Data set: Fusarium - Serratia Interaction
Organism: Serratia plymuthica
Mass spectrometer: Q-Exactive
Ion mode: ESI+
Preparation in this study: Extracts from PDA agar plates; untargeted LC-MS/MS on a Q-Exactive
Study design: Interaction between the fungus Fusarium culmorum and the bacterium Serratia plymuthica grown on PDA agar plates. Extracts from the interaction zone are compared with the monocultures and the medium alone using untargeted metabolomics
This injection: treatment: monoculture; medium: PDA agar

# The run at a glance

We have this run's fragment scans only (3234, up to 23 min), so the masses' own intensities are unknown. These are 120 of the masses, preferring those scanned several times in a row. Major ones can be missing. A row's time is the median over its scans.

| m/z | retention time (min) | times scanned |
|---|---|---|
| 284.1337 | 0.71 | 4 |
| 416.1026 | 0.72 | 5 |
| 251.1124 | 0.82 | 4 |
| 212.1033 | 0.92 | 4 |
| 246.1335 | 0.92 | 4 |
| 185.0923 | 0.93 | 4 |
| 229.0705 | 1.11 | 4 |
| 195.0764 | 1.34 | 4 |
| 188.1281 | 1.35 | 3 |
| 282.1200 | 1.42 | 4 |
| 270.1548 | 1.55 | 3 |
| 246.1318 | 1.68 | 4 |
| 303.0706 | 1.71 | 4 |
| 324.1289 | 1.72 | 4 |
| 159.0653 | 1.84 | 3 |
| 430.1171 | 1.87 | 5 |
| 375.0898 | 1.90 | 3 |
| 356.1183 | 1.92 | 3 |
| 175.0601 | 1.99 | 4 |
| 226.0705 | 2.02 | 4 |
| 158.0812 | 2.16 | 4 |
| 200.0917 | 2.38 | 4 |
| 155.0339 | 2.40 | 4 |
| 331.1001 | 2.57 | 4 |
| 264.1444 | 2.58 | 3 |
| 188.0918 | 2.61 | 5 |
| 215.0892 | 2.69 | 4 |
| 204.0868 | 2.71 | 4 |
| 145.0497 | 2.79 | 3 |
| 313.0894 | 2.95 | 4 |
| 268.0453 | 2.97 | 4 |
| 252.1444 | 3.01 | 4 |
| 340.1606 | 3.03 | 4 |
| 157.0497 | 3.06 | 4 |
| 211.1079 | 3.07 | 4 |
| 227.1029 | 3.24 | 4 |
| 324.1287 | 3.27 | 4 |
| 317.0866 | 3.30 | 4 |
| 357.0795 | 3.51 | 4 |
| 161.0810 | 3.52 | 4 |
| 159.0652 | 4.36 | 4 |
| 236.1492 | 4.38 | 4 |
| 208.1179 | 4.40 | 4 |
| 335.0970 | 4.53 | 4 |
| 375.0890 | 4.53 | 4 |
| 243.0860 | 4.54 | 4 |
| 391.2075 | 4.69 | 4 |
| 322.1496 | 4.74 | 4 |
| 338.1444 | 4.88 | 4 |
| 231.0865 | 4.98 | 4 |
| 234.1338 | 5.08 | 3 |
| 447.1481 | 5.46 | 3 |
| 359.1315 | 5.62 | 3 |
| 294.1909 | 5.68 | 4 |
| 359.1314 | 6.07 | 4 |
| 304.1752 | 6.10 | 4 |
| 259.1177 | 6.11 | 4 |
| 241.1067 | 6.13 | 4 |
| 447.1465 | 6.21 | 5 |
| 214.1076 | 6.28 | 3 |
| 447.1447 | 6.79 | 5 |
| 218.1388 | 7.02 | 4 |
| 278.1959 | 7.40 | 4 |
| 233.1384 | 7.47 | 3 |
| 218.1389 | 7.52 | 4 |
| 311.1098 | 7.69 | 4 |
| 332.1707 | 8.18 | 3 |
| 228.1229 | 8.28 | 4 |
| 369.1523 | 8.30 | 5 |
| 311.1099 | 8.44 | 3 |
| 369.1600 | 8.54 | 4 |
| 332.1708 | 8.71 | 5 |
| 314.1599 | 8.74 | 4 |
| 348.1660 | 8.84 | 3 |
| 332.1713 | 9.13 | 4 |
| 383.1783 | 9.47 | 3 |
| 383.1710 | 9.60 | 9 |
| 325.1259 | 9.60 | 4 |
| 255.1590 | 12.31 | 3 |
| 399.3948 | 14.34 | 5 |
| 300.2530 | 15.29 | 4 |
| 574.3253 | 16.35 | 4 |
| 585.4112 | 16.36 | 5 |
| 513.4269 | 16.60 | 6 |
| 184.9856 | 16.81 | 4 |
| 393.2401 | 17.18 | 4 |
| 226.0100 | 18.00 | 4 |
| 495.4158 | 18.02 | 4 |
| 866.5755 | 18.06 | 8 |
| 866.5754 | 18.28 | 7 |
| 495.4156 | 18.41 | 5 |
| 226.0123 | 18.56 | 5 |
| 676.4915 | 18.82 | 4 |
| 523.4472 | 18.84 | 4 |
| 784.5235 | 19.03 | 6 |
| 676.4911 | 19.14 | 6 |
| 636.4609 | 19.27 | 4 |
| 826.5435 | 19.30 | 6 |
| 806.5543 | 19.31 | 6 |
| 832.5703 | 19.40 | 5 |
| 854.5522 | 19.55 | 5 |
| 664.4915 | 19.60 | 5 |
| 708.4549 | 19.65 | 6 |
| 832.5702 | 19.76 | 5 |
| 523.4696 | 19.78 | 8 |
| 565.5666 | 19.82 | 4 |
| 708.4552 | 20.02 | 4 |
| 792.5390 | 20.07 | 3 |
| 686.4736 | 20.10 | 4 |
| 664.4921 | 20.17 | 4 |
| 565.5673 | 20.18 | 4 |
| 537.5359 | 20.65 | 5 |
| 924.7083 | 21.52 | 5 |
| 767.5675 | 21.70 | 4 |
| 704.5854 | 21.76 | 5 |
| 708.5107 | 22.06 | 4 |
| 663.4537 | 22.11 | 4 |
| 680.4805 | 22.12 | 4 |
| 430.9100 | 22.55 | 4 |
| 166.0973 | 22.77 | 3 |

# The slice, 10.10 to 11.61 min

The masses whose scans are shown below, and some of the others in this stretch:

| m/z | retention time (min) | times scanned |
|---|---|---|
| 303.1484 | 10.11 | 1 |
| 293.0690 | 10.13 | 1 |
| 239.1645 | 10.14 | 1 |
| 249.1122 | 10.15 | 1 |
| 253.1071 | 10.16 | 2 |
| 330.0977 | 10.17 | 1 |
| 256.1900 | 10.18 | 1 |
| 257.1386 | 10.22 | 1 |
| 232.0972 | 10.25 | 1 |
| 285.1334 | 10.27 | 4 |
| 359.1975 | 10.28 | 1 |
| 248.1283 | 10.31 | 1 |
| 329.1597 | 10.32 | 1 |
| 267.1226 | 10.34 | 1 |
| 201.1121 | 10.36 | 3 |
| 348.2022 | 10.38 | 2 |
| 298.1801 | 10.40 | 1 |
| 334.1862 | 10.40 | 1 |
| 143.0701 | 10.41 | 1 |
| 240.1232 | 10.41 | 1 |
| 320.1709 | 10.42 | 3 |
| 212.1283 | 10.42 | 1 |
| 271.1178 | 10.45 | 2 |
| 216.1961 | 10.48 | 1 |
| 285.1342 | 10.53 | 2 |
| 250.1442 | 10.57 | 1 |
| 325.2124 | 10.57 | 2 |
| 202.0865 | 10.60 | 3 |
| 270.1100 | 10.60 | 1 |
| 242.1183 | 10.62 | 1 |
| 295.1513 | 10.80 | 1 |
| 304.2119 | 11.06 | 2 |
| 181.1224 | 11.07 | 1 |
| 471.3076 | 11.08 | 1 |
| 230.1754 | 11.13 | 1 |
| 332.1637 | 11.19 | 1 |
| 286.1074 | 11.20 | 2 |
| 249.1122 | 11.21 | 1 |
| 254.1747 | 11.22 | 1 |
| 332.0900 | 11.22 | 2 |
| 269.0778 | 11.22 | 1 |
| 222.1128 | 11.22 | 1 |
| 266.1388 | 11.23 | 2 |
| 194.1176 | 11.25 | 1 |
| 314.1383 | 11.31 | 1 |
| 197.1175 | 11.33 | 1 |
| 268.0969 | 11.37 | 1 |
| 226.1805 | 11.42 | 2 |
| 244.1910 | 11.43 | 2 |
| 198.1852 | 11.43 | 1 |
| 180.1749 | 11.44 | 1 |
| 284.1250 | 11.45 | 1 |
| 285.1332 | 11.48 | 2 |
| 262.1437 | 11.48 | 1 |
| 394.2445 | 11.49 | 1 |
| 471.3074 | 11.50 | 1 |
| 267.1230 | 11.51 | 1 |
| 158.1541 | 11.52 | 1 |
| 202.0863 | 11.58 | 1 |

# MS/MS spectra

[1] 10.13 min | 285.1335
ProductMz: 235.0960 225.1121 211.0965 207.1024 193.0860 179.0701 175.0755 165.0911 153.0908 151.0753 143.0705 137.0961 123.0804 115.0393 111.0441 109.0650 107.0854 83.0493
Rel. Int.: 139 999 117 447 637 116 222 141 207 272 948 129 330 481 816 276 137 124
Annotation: Ion formula C14H21O6+; adduct and structure open.
Annotated peaks: 83.0493 C5H7O+; 107.0854 C8H11+; 109.0650 C7H9O+; 111.0441 C6H7O2+; 115.0393 C5H7O3+; 123.0804 C8H11O+; 137.0961 C9H13O+; 143.0705 C7H11O3+; 151.0753 C9H11O2+; 153.0908 C9H13O2+; 165.0911 C10H13O2+; 175.0755 C11H11O2+; 179.0701 C10H11O3+; 193.0860 C11H13O3+; 207.1024 C12H15O3+; 211.0965 C11H15O4+; 225.1121 C12H17O4+; 235.0960 C13H15O4+

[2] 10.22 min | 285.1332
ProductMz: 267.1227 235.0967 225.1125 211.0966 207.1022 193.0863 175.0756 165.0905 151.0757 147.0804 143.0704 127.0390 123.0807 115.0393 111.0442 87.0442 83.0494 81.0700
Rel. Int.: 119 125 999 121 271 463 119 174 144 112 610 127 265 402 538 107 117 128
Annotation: Ion formula C14H21O6+; adduct and structure open.
Annotated peaks: 81.0700 C6H9+; 83.0494 C5H7O+; 87.0442 C4H7O2+; 111.0442 C6H7O2+; 115.0393 C5H7O3+; 123.0807 C8H11O+; 127.0390 C6H7O3+; 143.0704 C7H11O3+; 147.0804 C10H11O+; 151.0757 C9H11O2+; 165.0905 C10H13O2+; 175.0756 C11H11O2+; 193.0863 C11H13O3+; 207.1022 C12H15O3+; 211.0966 C11H15O4+; 225.1125 C12H17O4+; 235.0967 C13H15O4+; 267.1227 C14H19O5+

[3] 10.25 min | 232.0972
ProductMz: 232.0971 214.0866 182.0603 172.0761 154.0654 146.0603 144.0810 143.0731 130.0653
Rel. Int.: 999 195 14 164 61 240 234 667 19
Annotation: [M+H]+ of C13H13NO3, probably methyl 2-hydroxy-3-quinolin-4-ylpropanoate, COC(=O)C(O)Cc1ccnc2ccccc12. Class: Quinolines and derivatives.
Annotated peaks: 143.0731 C10H9N+•; 144.0810 C10H10N+ from *Cc1ccnc2ccccc12; 146.0603 C9H8NO+; 154.0654 C11H8N+; 172.0761 C11H10NO+ from *C(O)Cc1ccnc2ccccc12; 214.0866 C13H12NO2+; 232.0971 precursor
Possible structures for C13H13NO3 [M+H]+ (probability): methyl 2-hydroxy-3-quinolin-4-ylpropanoate, COC(=O)C(O)Cc1ccnc2ccccc12 (0.72); none of these (0.28)

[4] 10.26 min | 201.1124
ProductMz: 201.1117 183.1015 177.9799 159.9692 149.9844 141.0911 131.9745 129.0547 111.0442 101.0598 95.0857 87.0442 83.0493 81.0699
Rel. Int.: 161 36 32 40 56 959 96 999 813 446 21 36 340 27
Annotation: Ion formula C10H17O4+; adduct and structure open.
Annotated peaks: 83.0493 C5H7O+; 101.0598 C5H9O2+; 111.0442 C6H7O2+; 129.0547 C6H9O3+; 141.0911 C8H13O2+; 201.1117 precursor

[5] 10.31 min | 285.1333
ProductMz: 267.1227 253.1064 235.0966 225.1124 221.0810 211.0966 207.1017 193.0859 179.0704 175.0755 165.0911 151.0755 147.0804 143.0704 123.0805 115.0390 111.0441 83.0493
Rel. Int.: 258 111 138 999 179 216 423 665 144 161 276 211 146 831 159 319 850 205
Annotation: Ion formula C14H21O6+; adduct and structure open.
Annotated peaks: 83.0493 C5H7O+; 111.0441 C6H7O2+; 115.0390 C5H7O3+; 123.0805 C8H11O+; 143.0704 C7H11O3+; 147.0804 C10H11O+; 151.0755 C9H11O2+; 165.0911 C10H13O2+; 175.0755 C11H11O2+; 179.0704 C10H11O3+; 193.0859 C11H13O3+; 207.1017 C12H15O3+; 211.0966 C11H15O4+; 221.0810 C12H13O4+; 225.1124 C12H17O4+; 235.0966 C13H15O4+; 253.1064 C13H17O5+; 267.1227 C14H19O5+

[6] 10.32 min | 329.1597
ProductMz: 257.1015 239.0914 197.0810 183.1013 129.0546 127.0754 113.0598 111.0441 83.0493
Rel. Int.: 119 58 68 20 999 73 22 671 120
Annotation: Tentative composition C16H25O7+.
Annotated peaks: 83.0493 C5H7O+; 111.0441 C6H7O2+; 127.0754 C7H11O2+; 129.0546 C6H9O3+; 197.0810 C10H13O4+; 239.0914 C12H15O5+; 257.1015 C12H17O6+

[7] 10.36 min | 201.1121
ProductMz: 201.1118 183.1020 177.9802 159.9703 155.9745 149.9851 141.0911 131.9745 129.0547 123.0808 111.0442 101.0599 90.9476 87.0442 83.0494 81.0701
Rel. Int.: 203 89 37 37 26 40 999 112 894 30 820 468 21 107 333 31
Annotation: Ion formula C10H17O4+; adduct and structure open.
Annotated peaks: 83.0494 C5H7O+; 87.0442 C4H7O2+; 101.0599 C5H9O2+; 111.0442 C6H7O2+; 129.0547 C6H9O3+; 141.0911 C8H13O2+; 183.1020 C10H15O3+; 201.1118 precursor

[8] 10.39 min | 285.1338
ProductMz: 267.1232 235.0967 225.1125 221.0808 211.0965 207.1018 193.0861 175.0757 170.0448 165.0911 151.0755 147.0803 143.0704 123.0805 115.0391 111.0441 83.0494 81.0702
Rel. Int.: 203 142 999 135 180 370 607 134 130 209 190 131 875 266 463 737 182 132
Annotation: Ion formula C14H21O6+; adduct and structure open.
Annotated peaks: 81.0702 C6H9+; 83.0494 C5H7O+; 111.0441 C6H7O2+; 115.0391 C5H7O3+; 123.0805 C8H11O+; 143.0704 C7H11O3+; 147.0803 C10H11O+; 151.0755 C9H11O2+; 165.0911 C10H13O2+; 175.0757 C11H11O2+; 193.0861 C11H13O3+; 207.1018 C12H15O3+; 211.0965 C11H15O4+; 221.0808 C12H13O4+; 225.1125 C12H17O4+; 235.0967 C13H15O4+; 267.1232 C14H19O5+

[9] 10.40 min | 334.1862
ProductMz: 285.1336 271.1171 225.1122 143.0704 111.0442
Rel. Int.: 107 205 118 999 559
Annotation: Ion formula C15H28NO7+; adduct and structure open.
Annotated peaks: 111.0442 C6H7O2+; 143.0704 C7H11O3+; 225.1122 C12H17O4+; 271.1171 C13H19O6+; 285.1336 C14H21O6+

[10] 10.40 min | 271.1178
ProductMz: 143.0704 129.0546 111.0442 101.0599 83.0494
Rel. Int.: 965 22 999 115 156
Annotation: Tentative composition C13H19O6+.
Annotated peaks: 83.0494 C5H7O+; 101.0599 C5H9O2+; 111.0442 C6H7O2+; 143.0704 C7H11O3+

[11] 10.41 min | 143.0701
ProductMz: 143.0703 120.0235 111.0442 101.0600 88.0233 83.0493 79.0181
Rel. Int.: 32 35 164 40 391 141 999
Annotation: Ion formula C7H11O3+; adduct and structure open.
Annotated peaks: 79.0181 C5H3O+; 83.0493 C5H7O+; 111.0442 C6H7O2+; 143.0703 precursor
Possible structures for C7H10O3 [M+H]+ (probability): Glycidyl methacrylate, C=C(C)C(=O)OCC1CO1 (0.10); Diallyl carbonate, C=CCOC(=O)OCC=C (0.04); none of these (0.86)

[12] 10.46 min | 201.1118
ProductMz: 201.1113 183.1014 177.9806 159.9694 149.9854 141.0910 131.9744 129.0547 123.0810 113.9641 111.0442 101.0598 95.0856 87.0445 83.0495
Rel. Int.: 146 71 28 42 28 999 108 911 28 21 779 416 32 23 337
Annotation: Ion formula C10H17O4+; adduct and structure open.
Annotated peaks: 83.0495 C5H7O+; 101.0598 C5H9O2+; 111.0442 C6H7O2+; 129.0547 C6H9O3+; 141.0910 C8H13O2+; 183.1014 C10H15O3+; 201.1113 precursor

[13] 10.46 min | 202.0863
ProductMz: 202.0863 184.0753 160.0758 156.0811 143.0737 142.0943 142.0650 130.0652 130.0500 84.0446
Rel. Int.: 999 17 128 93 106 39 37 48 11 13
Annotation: Likely formula C12H11NO2 ([M+H]+, ion C12H12NO2+).
Annotated peaks: 84.0446 C4H6NO+; 130.0652 C9H8N+; 142.0650 C10H8N+; 143.0737 C10H9N+•; 156.0811 C11H10N+; 160.0758 C10H10NO+; 184.0753 C12H10NO+; 202.0863 precursor

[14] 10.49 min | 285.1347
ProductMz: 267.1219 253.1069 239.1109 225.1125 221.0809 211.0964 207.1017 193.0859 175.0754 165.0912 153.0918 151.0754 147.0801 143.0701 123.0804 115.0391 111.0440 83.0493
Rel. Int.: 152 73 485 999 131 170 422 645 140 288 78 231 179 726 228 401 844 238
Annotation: Ion formula C14H21O6+; adduct and structure open.
Annotated peaks: 83.0493 C5H7O+; 111.0440 C6H7O2+; 115.0391 C5H7O3+; 123.0804 C8H11O+; 143.0701 C7H11O3+; 147.0801 C10H11O+; 151.0754 C9H11O2+; 153.0918 C9H13O2+; 165.0912 C10H13O2+; 175.0754 C11H11O2+; 193.0859 C11H13O3+; 207.1017 C12H15O3+; 211.0964 C11H15O4+; 221.0809 C12H13O4+; 225.1125 C12H17O4+; 253.1069 C13H17O5+; 267.1219 C14H19O5+

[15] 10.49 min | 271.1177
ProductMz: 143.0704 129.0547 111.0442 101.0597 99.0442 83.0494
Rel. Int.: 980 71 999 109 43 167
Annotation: Tentative composition C13H19O6+.
Annotated peaks: 83.0494 C5H7O+; 99.0442 C5H7O2+; 101.0597 C5H9O2+; 111.0442 C6H7O2+; 129.0547 C6H9O3+; 143.0704 C7H11O3+

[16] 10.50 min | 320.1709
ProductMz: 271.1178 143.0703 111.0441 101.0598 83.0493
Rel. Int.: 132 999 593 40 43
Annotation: Ion formula C14H26NO7+; adduct and structure open.
Annotated peaks: 83.0493 C5H7O+; 111.0441 C6H7O2+; 143.0703 C7H11O3+; 271.1178 C13H19O6+

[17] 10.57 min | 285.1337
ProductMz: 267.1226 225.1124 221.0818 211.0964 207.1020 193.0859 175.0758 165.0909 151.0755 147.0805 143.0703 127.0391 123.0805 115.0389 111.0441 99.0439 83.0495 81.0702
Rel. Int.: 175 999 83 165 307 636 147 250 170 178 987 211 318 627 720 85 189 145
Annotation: Ion formula C14H21O6+; adduct and structure open.
Annotated peaks: 81.0702 C6H9+; 83.0495 C5H7O+; 99.0439 C5H7O2+; 111.0441 C6H7O2+; 115.0389 C5H7O3+; 123.0805 C8H11O+; 127.0391 C6H7O3+; 143.0703 C7H11O3+; 147.0805 C10H11O+; 151.0755 C9H11O2+; 165.0909 C10H13O2+; 175.0758 C11H11O2+; 193.0859 C11H13O3+; 207.1020 C12H15O3+; 211.0964 C11H15O4+; 221.0818 C12H13O4+; 225.1124 C12H17O4+; 267.1226 C14H19O5+

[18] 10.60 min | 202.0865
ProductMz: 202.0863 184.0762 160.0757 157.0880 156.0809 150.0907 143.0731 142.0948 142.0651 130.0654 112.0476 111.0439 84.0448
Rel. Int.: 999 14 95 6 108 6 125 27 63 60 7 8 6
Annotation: Likely formula C12H11NO2 ([M+H]+, ion C12H12NO2+).
Annotated peaks: 84.0448 C4H6NO+; 111.0439 C6H7O2+; 130.0654 C9H8N+; 142.0651 C10H8N+; 143.0731 C10H9N+•; 156.0809 C11H10N+; 160.0757 C10H10NO+; 184.0762 C12H10NO+; 202.0863 precursor

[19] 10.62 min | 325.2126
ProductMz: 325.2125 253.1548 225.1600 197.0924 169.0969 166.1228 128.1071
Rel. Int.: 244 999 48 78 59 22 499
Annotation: Ion formula C17H29N2O4+; adduct and structure open.
Annotated peaks: 128.1071 C7H14NO+; 169.0969 C8H13N2O2+; 197.0924 C9H13N2O3+; 225.1600 C12H21N2O2+; 253.1548 C13H21N2O3+; 325.2125 precursor

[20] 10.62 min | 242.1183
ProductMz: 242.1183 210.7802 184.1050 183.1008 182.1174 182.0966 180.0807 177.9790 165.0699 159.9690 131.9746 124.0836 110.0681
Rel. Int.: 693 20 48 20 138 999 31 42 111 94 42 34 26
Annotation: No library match. Ranked ion formulas (unconfirmed): C15H16NO2+, score 0.70. The first would be C15H15NO2 as [M+H]+. If C15H16NO2+: fragment formulas: 182.0966 C13H12N+, 165.0699 C13H9+. Neutral losses: C2H4O2 to 182.0966.

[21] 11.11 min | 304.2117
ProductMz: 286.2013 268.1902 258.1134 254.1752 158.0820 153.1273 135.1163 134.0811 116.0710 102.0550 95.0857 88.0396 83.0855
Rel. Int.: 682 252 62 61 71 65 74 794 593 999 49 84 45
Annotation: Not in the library, but it fragments like 3-hydroxypentanoyl homoserine (CCC(O)CC(=O)NC(CCO)C(=O)O) offset by +84.0939 = +C6H12. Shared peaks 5, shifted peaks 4. Formula C15H29NO5, [M+H]+. The scaffold is a hypothesis.
Annotated peaks: 88.0396 C3H6NO2+; 102.0550 C4H8NO2+; 116.0710 C5H10NO2+; 134.0811 C5H12NO3+; 153.1273 C10H17O+; 158.0820 C7H12NO3+; 254.1752 C14H24NO3+; 268.1902 C15H26NO3+; 286.2013 C15H28NO4+

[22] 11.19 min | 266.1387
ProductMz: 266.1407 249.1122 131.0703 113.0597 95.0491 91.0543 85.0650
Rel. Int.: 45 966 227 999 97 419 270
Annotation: Likely formula C14H16O4 ([M+NH4]+, ion C14H20NO4+).
Annotated peaks: 85.0650 C5H9O+; 91.0543 C7H7+; 95.0491 C6H7O+; 113.0597 C6H9O2+; 131.0703 C6H11O3+; 249.1122 C14H17O4+; 266.1407 precursor

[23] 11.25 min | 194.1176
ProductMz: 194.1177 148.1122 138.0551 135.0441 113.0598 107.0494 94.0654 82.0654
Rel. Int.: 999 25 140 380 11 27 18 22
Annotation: Ion formula C11H16NO2+; adduct and structure open. May be an in-source fragment.
Annotated peaks: 82.0654 C5H8N+; 94.0654 C6H8N+; 107.0494 C7H7O+; 135.0441 C8H7O2+; 138.0551 C7H8NO2+; 148.1122 C10H14N+; 194.1177 precursor

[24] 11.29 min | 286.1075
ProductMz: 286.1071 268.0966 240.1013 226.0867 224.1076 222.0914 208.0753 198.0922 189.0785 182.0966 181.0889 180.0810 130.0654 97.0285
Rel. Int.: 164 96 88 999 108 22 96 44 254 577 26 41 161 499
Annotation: Likely formula C16H15NO4 ([M+H]+, ion C16H16NO4+).
Annotated peaks: 97.0285 C5H5O2+; 130.0654 C9H8N+; 180.0810 C13H10N+; 182.0966 C13H12N+; 189.0785 C11H11NO2+•; 198.0922 C13H12NO+; 208.0753 C14H10NO+; 224.1076 C15H14NO+; 226.0867 C14H12NO2+; 240.1013 C15H14NO2+; 268.0966 C16H14NO3+; 286.1071 precursor

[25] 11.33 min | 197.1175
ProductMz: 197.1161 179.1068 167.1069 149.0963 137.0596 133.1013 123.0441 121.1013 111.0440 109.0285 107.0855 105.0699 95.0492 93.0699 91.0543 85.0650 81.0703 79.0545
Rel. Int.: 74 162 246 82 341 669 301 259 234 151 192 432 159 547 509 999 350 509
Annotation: Ion formula C11H17O3+; adduct and structure open.
Annotated peaks: 79.0545 C6H7+; 81.0703 C6H9+; 85.0650 C5H9O+; 91.0543 C7H7+; 93.0699 C7H9+; 95.0492 C6H7O+; 105.0699 C8H9+; 107.0855 C8H11+; 109.0285 C6H5O2+; 111.0440 C6H7O2+; 121.1013 C9H13+; 123.0441 C7H7O2+; 133.1013 C10H13+; 137.0596 C8H9O2+; 149.0963 C10H13O+; 167.1069 C10H15O2+; 179.1068 C11H15O2+; 197.1161 precursor

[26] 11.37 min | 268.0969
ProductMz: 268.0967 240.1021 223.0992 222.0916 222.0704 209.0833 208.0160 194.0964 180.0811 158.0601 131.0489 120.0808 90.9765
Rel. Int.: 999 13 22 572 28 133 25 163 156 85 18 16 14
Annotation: Likely formula C16H13NO3 ([M+H]+, ion C16H14NO3+).
Annotated peaks: 158.0601 C10H8NO+; 180.0811 C13H10N+; 194.0964 C14H12N+; 209.0833 C14H11NO+•; 222.0916 C15H12NO+; 268.0967 precursor

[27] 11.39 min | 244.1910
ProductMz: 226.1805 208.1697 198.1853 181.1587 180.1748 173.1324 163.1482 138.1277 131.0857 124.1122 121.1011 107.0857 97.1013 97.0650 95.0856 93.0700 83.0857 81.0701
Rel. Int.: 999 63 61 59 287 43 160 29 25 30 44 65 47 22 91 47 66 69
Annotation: Likely formula C13H25NO3 ([M+H]+, ion C13H26NO3+).
Annotated peaks: 81.0701 C6H9+; 83.0857 C6H11+; 93.0700 C7H9+; 95.0856 C7H11+; 97.1013 C7H13+; 107.0857 C8H11+; 121.1011 C9H13+; 163.1482 C12H19+; 173.1324 C13H17+; 180.1748 C12H22N+; 181.1587 C12H21O+; 198.1853 C12H24NO+; 208.1697 C13H22NO+; 226.1805 C13H24NO2+
Possible structures for C13H25NO3 [M+H]+ (probability): 13-amino-13-oxotridecanoic acid, NC(=O)CCCCCCCCCCCC(=O)O (in silico) (0.21); none of these (0.79)

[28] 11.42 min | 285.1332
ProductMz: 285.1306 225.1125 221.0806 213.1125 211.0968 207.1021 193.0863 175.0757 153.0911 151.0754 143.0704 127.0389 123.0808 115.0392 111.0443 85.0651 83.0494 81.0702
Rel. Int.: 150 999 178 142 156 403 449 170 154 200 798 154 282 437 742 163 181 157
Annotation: Ion formula C14H21O6+; adduct and structure open.
Annotated peaks: 81.0702 C6H9+; 83.0494 C5H7O+; 85.0651 C5H9O+; 111.0443 C6H7O2+; 115.0392 C5H7O3+; 123.0808 C8H11O+; 127.0389 C6H7O3+; 143.0704 C7H11O3+; 151.0754 C9H11O2+; 153.0911 C9H13O2+; 175.0757 C11H11O2+; 193.0863 C11H13O3+; 207.1021 C12H15O3+; 211.0968 C11H15O4+; 213.1125 C11H17O4+; 221.0806 C12H13O4+; 225.1125 C12H17O4+; 285.1306 precursor

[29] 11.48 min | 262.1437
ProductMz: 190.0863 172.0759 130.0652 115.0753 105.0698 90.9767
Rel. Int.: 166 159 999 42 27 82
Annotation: Ion formula C15H20NO3+; adduct and structure open.
Annotated peaks: 115.0753 C6H11O2+; 130.0652 C9H8N+; 172.0759 C11H10NO+; 190.0863 C11H12NO2+

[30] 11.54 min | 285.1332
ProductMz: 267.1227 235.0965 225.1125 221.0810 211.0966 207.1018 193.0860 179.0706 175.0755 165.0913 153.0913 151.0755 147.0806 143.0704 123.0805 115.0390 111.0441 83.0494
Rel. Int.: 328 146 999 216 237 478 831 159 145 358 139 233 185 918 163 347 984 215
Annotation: Ion formula C14H21O6+; adduct and structure open.
Annotated peaks: 83.0494 C5H7O+; 111.0441 C6H7O2+; 115.0390 C5H7O3+; 123.0805 C8H11O+; 143.0704 C7H11O3+; 147.0806 C10H11O+; 151.0755 C9H11O2+; 153.0913 C9H13O2+; 165.0913 C10H13O2+; 175.0755 C11H11O2+; 179.0706 C10H11O3+; 193.0860 C11H13O3+; 207.1018 C12H15O3+; 211.0966 C11H15O4+; 221.0810 C12H13O4+; 225.1125 C12H17O4+; 235.0965 C13H15O4+; 267.1227 C14H19O5+

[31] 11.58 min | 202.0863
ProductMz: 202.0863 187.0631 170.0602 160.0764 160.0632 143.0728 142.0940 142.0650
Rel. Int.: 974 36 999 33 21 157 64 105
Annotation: Ion formula C12H12NO2+; adduct and structure open.
Annotated peaks: 142.0650 C10H8N+; 143.0728 C10H9N+•; 170.0602 C11H8NO+; 202.0863 precursor

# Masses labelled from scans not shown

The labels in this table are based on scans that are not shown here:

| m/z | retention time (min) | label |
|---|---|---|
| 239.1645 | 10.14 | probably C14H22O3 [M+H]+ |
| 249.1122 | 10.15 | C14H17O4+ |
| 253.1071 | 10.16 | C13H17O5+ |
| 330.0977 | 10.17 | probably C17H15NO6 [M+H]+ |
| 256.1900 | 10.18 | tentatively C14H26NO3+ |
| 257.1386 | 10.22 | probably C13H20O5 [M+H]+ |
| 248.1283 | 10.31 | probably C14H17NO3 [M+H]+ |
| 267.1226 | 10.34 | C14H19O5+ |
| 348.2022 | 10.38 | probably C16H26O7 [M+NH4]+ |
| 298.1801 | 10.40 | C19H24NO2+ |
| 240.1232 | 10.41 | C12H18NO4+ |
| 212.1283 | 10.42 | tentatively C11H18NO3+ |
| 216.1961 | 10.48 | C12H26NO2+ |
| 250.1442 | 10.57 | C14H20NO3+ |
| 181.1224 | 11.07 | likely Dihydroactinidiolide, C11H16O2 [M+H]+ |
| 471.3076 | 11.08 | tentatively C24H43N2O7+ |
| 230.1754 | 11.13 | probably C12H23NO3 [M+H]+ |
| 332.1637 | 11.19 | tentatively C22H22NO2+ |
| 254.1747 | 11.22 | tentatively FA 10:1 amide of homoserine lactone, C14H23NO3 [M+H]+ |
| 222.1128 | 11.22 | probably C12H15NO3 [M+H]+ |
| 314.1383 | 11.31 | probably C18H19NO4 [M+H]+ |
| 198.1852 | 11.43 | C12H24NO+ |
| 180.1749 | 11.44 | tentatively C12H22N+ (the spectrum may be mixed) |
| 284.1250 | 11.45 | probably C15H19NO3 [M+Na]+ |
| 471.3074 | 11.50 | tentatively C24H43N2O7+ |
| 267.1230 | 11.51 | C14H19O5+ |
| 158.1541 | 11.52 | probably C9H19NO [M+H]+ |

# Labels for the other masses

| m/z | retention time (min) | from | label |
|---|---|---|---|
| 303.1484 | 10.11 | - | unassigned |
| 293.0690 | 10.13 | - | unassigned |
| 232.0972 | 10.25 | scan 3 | likely methyl 2-hydroxy-3-quinolin-4-ylpropanoate, C13H13NO3 [M+H]+ |
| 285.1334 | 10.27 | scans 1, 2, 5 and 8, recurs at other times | C14H21O6+ (perhaps background, or a peak's tail) |
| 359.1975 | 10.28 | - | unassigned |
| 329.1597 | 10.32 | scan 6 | tentatively C16H25O7+ |
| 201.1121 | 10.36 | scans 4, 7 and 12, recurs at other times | C10H17O4+ (perhaps background, or a peak's tail) |
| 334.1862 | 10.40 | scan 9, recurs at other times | C15H28NO7+ (perhaps background, or a peak's tail) |
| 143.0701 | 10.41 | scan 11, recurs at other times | C7H11O3+ (perhaps background, or a peak's tail) |
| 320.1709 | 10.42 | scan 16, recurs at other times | C14H26NO7+ (perhaps background, or a peak's tail) |
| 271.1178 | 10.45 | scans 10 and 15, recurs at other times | tentatively C13H19O6+ (perhaps background, or a peak's tail) |
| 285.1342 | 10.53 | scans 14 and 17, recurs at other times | C14H21O6+ (perhaps background, or a peak's tail) |
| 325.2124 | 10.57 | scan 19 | C17H29N2O4+ |
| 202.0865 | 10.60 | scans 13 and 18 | probably C12H11NO2 [M+H]+ |
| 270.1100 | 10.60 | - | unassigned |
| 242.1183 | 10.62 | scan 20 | unassigned |
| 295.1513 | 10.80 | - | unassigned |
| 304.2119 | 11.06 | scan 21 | probably C15H29NO5 [M+H]+ |
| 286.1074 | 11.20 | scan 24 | probably C16H15NO4 [M+H]+ |
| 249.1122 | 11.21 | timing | probably [M+H]+ of the molecule that gives 266.1388 (C14H16O4) |
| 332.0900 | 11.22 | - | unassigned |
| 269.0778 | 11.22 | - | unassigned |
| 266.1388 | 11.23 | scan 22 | probably C14H16O4 [M+NH4]+ |
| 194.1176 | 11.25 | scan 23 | C11H16NO2+ |
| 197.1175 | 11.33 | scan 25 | C11H17O3+ |
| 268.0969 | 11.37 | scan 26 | probably C16H13NO3 [M+H]+ |
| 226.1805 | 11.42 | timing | probably [M+H-H2O]+ of the molecule that gives 244.1910 (C13H25NO3) |
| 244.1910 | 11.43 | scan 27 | probably C13H25NO3 [M+H]+ |
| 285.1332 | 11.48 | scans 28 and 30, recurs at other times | C14H21O6+ (perhaps background, or a peak's tail) |
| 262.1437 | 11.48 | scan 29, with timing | probably [M+H]+ of the molecule that gives 284.1250 (C15H19NO3) |
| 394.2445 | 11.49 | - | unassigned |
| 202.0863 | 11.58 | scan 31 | C12H12NO2+ |

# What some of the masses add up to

- At 11.23 min, 2 masses probably come from one molecule, C14H16O4: 266.1388 [M+NH4]+ and 249.1122 [M+H]+.
- At 11.43 min, 2 masses probably come from one molecule, C13H25NO3: 244.1910 [M+H]+ and 226.1805 [M+H-H2O]+.
- At 11.45 min, 2 masses probably come from one molecule, C15H19NO3: 284.1250 [M+Na]+ and 262.1437 [M+H]+.